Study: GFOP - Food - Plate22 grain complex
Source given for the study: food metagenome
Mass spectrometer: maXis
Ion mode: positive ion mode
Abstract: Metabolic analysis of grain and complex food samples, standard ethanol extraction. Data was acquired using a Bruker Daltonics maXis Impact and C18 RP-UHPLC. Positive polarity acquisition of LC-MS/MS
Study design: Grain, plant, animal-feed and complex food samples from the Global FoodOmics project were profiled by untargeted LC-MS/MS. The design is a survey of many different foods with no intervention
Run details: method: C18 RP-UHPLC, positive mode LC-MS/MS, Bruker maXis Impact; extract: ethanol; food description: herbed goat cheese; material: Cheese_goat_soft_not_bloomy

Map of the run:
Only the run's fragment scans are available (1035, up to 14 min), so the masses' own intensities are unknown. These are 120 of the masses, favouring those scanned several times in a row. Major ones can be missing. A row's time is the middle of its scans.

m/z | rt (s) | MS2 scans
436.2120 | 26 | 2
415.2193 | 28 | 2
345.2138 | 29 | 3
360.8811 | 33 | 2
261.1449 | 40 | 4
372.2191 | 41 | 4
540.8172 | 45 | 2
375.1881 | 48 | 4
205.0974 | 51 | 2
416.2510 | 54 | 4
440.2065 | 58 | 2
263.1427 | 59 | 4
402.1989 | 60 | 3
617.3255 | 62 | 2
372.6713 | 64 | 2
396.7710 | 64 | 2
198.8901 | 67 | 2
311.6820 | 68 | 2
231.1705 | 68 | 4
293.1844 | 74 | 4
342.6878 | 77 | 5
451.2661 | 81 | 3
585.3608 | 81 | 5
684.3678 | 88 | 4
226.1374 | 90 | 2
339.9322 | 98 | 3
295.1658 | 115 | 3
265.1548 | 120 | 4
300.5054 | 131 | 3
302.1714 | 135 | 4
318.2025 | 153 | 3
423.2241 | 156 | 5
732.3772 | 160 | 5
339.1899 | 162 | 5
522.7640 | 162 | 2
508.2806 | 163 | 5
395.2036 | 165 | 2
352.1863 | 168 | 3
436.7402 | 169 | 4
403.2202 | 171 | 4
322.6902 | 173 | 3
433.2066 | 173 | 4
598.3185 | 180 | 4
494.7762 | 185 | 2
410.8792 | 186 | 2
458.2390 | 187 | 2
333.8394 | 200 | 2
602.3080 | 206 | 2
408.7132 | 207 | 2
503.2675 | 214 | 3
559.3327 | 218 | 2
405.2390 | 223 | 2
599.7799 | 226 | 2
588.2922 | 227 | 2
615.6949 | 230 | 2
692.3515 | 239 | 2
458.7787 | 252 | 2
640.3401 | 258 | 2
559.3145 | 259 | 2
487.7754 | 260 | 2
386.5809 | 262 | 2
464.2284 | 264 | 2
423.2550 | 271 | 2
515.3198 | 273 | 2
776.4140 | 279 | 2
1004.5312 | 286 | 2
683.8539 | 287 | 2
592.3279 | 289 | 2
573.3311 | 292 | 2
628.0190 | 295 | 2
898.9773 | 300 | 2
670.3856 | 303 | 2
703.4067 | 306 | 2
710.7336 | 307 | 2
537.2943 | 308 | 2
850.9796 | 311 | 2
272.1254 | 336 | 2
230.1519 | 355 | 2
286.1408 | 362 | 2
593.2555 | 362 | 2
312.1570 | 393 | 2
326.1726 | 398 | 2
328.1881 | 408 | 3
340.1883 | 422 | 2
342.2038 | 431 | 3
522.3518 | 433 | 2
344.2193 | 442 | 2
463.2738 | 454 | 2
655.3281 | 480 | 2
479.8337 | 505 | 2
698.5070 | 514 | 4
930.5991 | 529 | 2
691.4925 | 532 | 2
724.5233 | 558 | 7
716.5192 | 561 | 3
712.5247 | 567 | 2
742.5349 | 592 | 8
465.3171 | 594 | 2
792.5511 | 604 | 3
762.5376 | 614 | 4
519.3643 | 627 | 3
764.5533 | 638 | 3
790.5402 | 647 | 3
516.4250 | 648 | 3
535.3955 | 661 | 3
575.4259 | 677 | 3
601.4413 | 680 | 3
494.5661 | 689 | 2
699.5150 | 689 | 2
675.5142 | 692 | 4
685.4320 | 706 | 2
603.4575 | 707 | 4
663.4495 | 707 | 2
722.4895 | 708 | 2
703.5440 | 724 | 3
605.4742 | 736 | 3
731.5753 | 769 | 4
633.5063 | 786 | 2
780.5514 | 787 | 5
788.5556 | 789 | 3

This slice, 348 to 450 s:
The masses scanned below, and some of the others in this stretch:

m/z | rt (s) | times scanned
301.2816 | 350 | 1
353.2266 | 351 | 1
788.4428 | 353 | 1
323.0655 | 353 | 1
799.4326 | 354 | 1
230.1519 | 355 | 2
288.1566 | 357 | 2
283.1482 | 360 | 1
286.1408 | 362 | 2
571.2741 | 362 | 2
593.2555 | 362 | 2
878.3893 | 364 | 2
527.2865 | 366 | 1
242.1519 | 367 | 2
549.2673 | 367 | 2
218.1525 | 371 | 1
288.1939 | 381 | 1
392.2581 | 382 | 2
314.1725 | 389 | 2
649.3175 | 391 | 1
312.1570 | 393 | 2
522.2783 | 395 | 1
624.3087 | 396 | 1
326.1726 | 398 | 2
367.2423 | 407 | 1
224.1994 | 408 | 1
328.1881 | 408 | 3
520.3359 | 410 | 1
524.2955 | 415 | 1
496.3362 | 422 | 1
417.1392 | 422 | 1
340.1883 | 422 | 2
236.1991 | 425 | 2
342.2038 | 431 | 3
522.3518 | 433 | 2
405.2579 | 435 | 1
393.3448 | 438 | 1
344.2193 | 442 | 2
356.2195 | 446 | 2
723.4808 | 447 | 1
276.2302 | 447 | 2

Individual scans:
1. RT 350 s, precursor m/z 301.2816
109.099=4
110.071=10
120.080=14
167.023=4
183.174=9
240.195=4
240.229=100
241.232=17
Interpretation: Tentatively lauramidopropyl dimethylamine oxide, CCCCCCCCCCCC(=O)NCCC[N+](C)(C)[O-] or a related isomer (C17H36N2O2, [M+H]+). Estimated probability 0.59.

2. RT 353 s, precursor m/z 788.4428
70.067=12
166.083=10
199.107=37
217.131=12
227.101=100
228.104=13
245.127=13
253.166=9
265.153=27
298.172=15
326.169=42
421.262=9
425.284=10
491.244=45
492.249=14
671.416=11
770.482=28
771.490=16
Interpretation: Small ions: 70.067 C4H8N+.

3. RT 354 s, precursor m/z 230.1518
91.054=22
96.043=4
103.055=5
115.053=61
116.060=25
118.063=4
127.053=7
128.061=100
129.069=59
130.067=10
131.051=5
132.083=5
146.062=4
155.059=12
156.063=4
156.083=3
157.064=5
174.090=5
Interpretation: The ion is C15H20NO+. Estimated probability 0.98.

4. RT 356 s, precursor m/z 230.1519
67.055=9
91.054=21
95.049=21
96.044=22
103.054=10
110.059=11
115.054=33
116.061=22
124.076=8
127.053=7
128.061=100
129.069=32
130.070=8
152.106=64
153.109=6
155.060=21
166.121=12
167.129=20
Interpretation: Precursor loses C6H6 to 152.106. Probably FA 11:6 amide of isobutylamine, C15H19NO, as [M+H]+. Estimated probability 0.78.

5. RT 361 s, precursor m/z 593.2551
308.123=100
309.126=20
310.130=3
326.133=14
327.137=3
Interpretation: The ion is C34H38N2NaO6+. Estimated probability 0.96.

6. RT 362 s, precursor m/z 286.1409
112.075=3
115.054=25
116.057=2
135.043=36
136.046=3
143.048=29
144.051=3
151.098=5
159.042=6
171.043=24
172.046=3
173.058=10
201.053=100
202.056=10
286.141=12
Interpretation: The ion is C17H20NO3+. Estimated probability 1.00. Likely class: Benzodioxoles.

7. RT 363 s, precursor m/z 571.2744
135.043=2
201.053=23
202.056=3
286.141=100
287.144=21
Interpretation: The ion is C34H39N2O6+. Estimated probability 1.00. Likely class: Benzodioxoles.

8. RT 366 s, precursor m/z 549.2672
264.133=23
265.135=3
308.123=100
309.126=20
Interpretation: Tentative formulas, best first: C33H38N2NaO4+ 0.27.

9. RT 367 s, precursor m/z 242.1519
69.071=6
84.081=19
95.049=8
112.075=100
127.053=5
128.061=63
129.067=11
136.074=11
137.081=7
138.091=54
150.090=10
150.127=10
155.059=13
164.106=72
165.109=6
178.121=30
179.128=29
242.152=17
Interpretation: The ion is C16H20NO+. Estimated probability 0.98. Likely class: Piperidines.

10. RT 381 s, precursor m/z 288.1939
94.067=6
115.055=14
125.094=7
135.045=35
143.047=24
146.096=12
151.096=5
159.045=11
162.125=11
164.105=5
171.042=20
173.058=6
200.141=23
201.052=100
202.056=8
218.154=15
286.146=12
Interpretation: Tentative composition C18H26NO2+. This scan alone may not settle the call. Some main peaks are unassigned, so the spectrum may be mixed.

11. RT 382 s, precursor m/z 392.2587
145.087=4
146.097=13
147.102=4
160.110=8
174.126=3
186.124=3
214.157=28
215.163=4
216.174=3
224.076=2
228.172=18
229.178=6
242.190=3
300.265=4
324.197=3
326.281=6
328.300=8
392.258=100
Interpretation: Tentative formulas, best first: C19H38NO7+ 0.11.

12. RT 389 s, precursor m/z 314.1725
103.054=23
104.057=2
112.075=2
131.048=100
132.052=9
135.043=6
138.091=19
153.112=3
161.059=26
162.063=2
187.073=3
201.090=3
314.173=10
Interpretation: The ion is C19H24NO3+. Estimated probability 1.00. Likely class: Benzodioxoles.

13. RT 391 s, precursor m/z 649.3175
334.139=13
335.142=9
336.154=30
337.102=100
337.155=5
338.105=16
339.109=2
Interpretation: Tentative composition C38H46N2NaO6+. Estimated probability 0.83.
Structure candidates for C19H23NO3 [2M+Na]+, most likely first:
  Armepavine, COc1cc2c(cc1OC)C(Cc1ccc(O)cc1)N(C)CC2 (0.11)
  Erysotrine, COc1cc2c(cc1OC)C13CC(OC)C=CC1=CCN3CC2 (0.04)
  not listed (0.85)

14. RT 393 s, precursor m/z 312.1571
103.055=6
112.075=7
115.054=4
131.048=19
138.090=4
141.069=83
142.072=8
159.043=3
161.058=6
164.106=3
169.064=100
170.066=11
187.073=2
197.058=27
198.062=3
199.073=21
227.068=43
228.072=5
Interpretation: The ion is C19H22NO3+. Estimated probability 1.00. Likely class: Benzodioxoles.

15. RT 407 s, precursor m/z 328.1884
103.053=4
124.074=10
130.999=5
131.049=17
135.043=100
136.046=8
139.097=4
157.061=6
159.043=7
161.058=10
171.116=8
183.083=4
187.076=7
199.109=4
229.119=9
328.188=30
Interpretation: The ion is C20H26NO3+. Estimated probability 1.00. Likely class: Benzodioxoles.

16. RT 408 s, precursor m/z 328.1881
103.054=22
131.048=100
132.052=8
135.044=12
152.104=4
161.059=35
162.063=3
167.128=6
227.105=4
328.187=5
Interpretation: The ion is C20H26NO3+. Estimated probability 1.00. Likely class: Benzodioxoles.

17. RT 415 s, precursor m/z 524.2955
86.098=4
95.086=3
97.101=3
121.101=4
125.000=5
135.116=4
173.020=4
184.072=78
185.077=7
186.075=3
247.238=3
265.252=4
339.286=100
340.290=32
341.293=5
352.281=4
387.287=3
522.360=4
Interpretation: A weak lead: LPS 18:1, C24H46NO9P, [M+H]+. Estimated probability 0.63.

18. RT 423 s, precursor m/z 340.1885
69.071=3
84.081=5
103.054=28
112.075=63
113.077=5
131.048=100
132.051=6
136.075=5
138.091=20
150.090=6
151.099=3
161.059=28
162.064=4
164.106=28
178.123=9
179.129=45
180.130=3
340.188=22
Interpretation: The ion is C21H26NO3+. Estimated probability 0.99. Likely class: Benzodioxoles.

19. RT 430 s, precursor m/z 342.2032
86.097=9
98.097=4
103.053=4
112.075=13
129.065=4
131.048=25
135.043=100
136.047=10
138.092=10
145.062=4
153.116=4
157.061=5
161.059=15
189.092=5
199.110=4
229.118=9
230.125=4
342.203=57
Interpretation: [M+H]+ of Pipernonaline (C21H27NO3); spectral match. O=C(C=CCCCCC=Cc1ccc2c(c1)OCO2)N1CCCCC1. (Organoheterocyclic compounds / Benzodioxoles)

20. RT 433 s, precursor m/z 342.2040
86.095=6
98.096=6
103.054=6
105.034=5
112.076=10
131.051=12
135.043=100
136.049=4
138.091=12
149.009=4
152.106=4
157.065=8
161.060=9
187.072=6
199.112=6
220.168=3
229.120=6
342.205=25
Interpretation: [M+H]+, C21H27NO3, C1CCCN(C(=O)C=CCCCCC=Cc2ccc3c(c2)OCO3)C1, Pipernonaline [level 2]. (Organoheterocyclic compounds > Benzodioxoles)

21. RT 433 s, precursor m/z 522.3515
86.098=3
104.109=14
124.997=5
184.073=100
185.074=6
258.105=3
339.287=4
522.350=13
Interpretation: Lipid LPC 18:1 (C26H52NO7P, [M+H]+), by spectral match. The chain is known only by its carbons and double bonds. Compound class: lysophosphatidylcholine.

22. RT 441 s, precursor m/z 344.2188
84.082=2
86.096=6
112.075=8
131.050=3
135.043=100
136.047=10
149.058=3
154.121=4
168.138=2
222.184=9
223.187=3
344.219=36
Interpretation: Piperolein B, C21H29NO3, [M+H]+, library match (level 2). SMILES O=C(CCCCCCC=Cc1ccc2c(c1)OCO2)N1CCCCC1. Compound class: Organoheterocyclic compounds > Benzodioxoles.

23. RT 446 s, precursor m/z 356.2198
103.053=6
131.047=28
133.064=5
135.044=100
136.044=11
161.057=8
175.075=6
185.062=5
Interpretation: The ion is C22H30NO3+. Estimated probability 1.00. Likely class: Benzodioxoles.

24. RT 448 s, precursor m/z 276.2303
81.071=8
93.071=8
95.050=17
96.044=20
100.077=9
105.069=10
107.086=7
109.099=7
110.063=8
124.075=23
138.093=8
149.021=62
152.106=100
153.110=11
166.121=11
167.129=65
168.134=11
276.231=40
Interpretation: Small ions: 107.086 C8H11+, 93.071 C7H9+, 81.071 C6H9+.

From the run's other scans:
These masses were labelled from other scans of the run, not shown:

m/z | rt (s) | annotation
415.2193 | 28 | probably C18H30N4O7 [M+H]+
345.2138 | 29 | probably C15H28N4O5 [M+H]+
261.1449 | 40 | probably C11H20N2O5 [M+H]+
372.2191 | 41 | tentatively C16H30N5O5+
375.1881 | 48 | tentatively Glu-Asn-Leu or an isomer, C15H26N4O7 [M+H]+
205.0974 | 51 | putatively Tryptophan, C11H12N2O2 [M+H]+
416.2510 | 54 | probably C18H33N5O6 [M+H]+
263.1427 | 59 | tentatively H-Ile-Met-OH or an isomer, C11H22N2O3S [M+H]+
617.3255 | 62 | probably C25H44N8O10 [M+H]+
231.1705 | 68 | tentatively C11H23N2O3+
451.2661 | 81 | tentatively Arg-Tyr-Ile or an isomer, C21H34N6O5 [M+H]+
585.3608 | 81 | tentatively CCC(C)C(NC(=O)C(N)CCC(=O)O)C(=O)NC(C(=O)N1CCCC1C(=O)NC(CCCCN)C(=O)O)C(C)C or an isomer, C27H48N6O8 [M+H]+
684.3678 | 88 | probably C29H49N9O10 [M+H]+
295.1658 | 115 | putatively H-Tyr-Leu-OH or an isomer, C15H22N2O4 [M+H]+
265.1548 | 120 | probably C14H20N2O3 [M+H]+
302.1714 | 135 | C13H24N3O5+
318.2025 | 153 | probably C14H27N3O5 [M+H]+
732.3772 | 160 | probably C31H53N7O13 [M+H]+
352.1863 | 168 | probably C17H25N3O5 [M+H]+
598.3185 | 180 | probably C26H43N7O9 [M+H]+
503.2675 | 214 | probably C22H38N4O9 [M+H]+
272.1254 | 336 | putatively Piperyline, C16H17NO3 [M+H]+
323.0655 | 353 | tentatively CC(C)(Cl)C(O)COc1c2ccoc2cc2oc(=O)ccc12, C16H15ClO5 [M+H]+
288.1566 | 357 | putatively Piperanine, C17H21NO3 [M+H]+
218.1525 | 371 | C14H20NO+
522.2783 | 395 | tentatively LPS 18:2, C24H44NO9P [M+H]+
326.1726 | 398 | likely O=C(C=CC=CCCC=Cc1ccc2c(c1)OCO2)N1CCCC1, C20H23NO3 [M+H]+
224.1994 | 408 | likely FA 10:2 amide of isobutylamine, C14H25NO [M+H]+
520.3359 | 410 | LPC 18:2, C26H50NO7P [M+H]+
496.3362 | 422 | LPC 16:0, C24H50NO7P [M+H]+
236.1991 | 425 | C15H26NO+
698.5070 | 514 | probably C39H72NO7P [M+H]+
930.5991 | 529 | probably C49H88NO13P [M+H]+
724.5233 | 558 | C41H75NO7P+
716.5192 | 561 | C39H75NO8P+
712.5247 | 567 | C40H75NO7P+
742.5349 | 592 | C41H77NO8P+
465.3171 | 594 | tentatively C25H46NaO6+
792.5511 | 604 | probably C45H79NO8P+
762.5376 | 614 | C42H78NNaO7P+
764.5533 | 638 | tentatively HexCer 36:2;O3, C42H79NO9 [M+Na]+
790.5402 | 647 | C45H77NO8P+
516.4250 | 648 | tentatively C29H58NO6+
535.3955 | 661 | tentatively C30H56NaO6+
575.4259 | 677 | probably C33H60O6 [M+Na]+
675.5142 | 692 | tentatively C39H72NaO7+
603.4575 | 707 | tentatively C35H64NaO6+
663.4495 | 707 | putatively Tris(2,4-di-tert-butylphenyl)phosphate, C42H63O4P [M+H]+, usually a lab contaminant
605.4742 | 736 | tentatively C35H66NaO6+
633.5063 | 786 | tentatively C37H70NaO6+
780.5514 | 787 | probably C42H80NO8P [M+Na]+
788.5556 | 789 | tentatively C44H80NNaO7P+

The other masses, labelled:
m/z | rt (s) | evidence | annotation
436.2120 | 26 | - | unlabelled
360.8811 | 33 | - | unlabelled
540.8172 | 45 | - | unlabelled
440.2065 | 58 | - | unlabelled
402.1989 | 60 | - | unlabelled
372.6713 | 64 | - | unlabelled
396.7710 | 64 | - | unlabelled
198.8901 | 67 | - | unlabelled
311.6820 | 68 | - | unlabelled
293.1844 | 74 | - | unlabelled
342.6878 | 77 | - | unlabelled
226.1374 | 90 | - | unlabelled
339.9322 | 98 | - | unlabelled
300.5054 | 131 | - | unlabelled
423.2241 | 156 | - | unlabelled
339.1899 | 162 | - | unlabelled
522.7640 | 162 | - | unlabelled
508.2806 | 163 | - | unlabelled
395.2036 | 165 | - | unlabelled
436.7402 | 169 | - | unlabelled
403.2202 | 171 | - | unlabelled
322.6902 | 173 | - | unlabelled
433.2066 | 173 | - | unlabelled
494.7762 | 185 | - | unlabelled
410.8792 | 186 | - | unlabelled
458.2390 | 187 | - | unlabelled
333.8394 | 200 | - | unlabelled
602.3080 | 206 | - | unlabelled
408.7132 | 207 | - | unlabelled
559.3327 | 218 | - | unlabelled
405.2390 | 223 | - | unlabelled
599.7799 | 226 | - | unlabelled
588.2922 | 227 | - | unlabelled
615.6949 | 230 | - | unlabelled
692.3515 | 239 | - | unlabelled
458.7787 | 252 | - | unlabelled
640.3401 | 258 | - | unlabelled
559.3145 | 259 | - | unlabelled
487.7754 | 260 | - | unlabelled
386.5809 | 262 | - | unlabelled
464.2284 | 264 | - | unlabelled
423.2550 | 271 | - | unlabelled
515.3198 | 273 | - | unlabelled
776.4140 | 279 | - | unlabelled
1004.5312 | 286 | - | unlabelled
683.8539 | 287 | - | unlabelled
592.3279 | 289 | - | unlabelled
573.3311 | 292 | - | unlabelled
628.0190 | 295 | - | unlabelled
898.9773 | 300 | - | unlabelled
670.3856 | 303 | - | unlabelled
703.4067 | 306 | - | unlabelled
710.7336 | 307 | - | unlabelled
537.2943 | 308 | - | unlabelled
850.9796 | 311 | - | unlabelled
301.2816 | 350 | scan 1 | tentatively lauramidopropyl dimethylamine oxide or an isomer, C17H36N2O2 [M+H]+, usually a lab contaminant
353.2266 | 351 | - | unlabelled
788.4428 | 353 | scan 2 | unlabelled
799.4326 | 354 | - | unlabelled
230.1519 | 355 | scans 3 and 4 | likely FA 11:6 amide of isobutylamine, C15H19NO [M+H]+
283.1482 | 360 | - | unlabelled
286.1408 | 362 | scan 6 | C17H20NO3+
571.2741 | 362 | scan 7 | C34H39N2O6+
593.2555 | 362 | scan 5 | C34H38N2NaO6+
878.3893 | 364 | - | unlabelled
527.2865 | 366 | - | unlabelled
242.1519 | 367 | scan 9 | C16H20NO+
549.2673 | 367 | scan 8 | unlabelled
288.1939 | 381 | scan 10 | tentatively C18H26NO2+ (the spectrum may be mixed)
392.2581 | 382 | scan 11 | unlabelled
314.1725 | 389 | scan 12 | C19H24NO3+
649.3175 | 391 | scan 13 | tentatively C38H46N2NaO6+
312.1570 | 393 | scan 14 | C19H22NO3+
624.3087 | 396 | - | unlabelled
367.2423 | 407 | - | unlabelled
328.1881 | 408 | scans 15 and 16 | C20H26NO3+
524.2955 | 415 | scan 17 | tentatively LPS 18:1, C24H46NO9P [M+H]+
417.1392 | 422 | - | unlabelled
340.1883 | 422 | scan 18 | C21H26NO3+
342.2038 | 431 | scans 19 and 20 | putatively Pipernonaline, C21H27NO3 [M+H]+
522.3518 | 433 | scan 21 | putatively LPC 18:1, C26H52NO7P [M+H]+
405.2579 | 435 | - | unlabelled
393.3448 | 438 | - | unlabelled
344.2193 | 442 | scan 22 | putatively Piperolein B, C21H29NO3 [M+H]+
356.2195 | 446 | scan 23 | C22H30NO3+
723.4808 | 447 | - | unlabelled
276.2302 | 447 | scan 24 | unlabelled
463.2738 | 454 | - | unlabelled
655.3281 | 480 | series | likely an ethoxylated polymer, one of a series with steps of C2H4O
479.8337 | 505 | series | likely an ethoxylated polymer, one of a series with steps of C2H4O
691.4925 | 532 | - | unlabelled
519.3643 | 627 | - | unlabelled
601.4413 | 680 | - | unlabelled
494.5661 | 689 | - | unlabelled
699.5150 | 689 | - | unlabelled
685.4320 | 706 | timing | probably [M+Na]+ of the molecule that gives 663.4495 (putatively Tris(2,4-di-tert-butylphenyl)phosphate), usually a lab contaminant
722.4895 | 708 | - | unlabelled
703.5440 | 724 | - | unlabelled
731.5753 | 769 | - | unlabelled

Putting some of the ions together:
- At 707 s, 2 masses probably come from one molecule, putatively Tris(2,4-di-tert-butylphenyl)phosphate (C42H63O4P), usually a lab contaminant: 663.4495 [M+H]+ and 685.4320 [M+Na]+.